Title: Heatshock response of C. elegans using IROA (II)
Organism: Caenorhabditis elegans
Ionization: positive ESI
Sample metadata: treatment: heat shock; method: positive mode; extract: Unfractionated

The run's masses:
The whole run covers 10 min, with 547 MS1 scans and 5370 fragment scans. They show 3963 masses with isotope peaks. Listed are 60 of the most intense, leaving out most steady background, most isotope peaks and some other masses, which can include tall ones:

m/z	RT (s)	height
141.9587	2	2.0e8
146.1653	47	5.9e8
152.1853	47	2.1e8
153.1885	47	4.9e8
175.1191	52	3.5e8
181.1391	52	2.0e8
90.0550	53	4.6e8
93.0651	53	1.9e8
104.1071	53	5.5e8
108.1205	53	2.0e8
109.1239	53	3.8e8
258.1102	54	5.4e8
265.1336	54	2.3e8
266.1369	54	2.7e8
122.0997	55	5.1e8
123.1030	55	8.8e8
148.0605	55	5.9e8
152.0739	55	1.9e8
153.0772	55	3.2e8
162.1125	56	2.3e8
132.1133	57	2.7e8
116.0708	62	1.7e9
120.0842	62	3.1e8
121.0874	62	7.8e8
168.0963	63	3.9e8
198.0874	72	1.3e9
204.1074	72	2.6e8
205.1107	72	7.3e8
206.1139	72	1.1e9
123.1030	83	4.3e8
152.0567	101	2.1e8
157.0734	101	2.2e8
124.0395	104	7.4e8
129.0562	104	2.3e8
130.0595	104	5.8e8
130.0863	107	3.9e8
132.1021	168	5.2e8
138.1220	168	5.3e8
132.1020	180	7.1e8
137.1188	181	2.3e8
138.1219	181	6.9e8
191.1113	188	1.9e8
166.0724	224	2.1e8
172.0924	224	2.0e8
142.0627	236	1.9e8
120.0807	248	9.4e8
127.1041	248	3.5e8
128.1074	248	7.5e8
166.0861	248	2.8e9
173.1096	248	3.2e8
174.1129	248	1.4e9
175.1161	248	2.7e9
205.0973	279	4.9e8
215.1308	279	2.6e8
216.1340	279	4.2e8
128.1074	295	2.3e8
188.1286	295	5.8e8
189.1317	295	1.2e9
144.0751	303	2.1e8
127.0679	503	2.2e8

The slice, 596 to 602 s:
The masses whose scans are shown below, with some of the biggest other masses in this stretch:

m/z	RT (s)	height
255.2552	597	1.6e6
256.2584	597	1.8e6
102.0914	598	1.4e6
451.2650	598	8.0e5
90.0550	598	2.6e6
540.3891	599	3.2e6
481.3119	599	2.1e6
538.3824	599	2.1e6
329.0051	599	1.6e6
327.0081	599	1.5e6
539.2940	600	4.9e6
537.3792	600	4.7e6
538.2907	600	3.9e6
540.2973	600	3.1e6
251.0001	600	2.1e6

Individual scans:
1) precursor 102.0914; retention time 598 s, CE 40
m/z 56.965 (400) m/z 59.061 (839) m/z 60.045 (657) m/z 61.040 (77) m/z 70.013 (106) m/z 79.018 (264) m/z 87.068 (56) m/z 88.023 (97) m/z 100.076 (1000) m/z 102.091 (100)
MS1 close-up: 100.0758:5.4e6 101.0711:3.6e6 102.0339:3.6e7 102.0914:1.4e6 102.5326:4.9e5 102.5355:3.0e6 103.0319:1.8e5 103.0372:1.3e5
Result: Composition C5H12NO+; not identified further. The spectrum may be mixed.

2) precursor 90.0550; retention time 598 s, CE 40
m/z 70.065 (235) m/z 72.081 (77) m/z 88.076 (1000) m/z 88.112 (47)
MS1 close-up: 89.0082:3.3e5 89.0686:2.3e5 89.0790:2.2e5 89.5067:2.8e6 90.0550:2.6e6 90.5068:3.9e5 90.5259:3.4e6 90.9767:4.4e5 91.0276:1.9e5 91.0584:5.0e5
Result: No confident formula. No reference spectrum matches. The spectrum may be mixed.

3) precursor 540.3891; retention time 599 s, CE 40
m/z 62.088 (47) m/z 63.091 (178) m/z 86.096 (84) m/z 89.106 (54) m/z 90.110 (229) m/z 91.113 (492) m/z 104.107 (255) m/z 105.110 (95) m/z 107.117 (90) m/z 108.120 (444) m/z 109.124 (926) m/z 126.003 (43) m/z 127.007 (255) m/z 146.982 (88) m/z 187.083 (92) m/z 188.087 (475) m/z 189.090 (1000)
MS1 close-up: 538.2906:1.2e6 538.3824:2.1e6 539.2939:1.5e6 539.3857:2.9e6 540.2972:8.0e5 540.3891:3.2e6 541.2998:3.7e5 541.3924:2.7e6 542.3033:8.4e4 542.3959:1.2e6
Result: Fragments with one fitting formula: 104.107 C5H14NO+, 86.096 C5H12N+. No confident formula. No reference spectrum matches.

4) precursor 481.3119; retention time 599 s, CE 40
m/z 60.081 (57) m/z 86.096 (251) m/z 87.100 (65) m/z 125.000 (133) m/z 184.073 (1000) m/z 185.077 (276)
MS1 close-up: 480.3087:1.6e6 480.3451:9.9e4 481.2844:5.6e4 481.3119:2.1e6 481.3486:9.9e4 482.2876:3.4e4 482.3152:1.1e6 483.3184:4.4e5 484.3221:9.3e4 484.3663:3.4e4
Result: Fragments with one fitting formula: 86.096 C5H12N+, 60.081 C3H10N+. No confident formula. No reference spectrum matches.

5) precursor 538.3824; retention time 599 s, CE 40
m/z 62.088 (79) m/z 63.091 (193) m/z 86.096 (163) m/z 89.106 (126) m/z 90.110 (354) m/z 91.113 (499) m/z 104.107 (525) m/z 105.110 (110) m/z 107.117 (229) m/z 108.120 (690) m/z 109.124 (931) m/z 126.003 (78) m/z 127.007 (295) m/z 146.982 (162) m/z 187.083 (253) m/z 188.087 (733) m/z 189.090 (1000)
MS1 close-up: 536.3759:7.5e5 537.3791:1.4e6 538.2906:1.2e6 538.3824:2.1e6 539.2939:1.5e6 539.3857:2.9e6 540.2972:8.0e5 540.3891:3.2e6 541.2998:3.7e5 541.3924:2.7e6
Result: Fragments with one fitting formula: 104.107 C5H14NO+, 86.096 C5H12N+. No confident formula. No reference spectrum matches.

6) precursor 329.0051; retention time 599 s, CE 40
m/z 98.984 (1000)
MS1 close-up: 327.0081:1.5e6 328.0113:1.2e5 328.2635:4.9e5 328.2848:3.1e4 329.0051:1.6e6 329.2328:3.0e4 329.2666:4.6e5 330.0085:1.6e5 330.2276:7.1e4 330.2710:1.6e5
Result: Tentatively Tris(2-chloropropyl) phosphate, CC(Cl)COP(=O)(OCC(C)Cl)OCC(C)Cl or a related isomer (C9H18Cl3O4P, [M+H]+). The selected precursor is its M+2 isotope peak.

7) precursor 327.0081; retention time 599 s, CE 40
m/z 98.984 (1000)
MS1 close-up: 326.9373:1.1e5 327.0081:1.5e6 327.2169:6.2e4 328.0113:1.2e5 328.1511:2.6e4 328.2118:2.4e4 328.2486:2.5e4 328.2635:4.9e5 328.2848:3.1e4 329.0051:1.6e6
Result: Tentatively Tris(2-chloropropyl) phosphate, CC(Cl)COP(=O)(OCC(C)Cl)OCC(C)Cl or a related isomer (C9H18Cl3O4P, [M+H]+).
Candidates for C9H18Cl3O4P [M+H]+, with the chance of each:
Tris(2-chloropropyl) phosphate, CC(Cl)COP(=O)(OCC(C)Cl)OCC(C)Cl, p=42%
Tris(1-chloro-2-propyl)phosphate, CC(CCl)OP(=O)(OC(C)CCl)OC(C)CCl, p=6%
something else, p=52%

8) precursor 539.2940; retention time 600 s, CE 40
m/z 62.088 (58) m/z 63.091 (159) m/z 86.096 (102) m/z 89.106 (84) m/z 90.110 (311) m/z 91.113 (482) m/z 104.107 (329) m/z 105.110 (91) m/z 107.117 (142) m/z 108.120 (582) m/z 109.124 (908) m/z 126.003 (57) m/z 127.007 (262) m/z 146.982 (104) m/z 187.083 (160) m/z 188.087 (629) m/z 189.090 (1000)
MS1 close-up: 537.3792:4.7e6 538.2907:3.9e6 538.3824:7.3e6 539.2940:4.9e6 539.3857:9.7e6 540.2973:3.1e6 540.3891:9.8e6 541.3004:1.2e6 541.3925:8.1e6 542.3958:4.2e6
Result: Fragments with one fitting formula: 104.107 C5H14NO+, 86.096 C5H12N+. No confident formula. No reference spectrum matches. The spectrum may be mixed.

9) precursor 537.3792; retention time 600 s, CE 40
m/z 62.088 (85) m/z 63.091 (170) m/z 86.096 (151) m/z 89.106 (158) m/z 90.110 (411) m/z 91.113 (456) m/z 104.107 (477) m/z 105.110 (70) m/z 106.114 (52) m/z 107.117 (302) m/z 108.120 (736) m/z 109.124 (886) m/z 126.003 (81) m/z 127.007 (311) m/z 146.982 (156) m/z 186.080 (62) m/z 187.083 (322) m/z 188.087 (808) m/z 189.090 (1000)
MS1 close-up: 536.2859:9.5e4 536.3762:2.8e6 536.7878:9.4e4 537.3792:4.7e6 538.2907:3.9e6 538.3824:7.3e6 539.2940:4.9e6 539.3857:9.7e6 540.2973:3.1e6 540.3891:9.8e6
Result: Fragments with one fitting formula: 104.107 C5H14NO+, 86.096 C5H12N+. No confident formula. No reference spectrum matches.

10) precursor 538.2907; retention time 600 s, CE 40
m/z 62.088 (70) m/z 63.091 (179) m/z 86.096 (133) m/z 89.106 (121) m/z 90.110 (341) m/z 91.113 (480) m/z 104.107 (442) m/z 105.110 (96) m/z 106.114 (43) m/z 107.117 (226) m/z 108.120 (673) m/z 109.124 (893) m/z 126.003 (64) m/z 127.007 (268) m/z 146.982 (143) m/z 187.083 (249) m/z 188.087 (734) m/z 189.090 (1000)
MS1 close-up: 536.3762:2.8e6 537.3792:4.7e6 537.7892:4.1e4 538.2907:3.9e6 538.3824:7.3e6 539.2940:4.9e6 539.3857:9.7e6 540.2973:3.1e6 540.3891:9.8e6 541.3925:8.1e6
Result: Fragments with one fitting formula: 104.107 C5H14NO+, 86.096 C5H12N+. No confident formula. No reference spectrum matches. The spectrum may be mixed.

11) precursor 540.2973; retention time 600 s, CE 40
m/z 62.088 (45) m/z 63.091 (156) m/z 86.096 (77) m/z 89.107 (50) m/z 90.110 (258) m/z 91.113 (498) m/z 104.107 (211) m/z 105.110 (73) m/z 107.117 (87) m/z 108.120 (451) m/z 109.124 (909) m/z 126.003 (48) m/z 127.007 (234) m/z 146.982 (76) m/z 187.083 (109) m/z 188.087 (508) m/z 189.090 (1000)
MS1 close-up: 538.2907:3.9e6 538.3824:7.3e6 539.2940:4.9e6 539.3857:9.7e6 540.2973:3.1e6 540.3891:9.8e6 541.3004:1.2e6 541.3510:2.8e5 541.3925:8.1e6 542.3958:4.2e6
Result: Fragments with one fitting formula: 104.107 C5H14NO+, 86.096 C5H12N+. No confident formula. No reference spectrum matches. The spectrum may be mixed.

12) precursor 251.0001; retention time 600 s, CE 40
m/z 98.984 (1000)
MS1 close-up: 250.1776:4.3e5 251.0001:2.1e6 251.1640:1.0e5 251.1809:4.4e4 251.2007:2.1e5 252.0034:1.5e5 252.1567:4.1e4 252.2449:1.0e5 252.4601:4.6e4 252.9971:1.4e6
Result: Likely Bis-(1-chloro-2-propyl) phosphate, CC(CCl)OP(=O)(O)OC(C)CCl (C6H13Cl2O4P, [M+H]+).
Candidates for C6H13Cl2O4P [M+H]+, with the chance of each:
Bis-(1-chloro-2-propyl) phosphate, CC(CCl)OP(=O)(O)OC(C)CCl, p=71%
something else, p=29%

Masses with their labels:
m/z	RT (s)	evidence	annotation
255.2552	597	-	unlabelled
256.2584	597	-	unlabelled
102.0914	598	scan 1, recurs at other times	probably C5H12NO+ (the spectrum may be mixed) (perhaps background, or a peak's tail)
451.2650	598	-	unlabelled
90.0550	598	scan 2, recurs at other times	unlabelled (perhaps background, or a peak's tail)
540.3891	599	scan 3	unlabelled
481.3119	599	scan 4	unlabelled
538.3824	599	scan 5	unlabelled
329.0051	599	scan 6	perhaps an isotope peak of C9H19Cl3O4P+
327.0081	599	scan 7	tentatively Tris(2-chloropropyl) phosphate or an isomer, C9H18Cl3O4P [M+H]+, usually a lab contaminant
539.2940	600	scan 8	unlabelled
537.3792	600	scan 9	unlabelled
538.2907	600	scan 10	unlabelled
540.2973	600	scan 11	unlabelled
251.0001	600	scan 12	likely Bis-(1-chloro-2-propyl) phosphate, C6H13Cl2O4P [M+H]+, usually a lab contaminant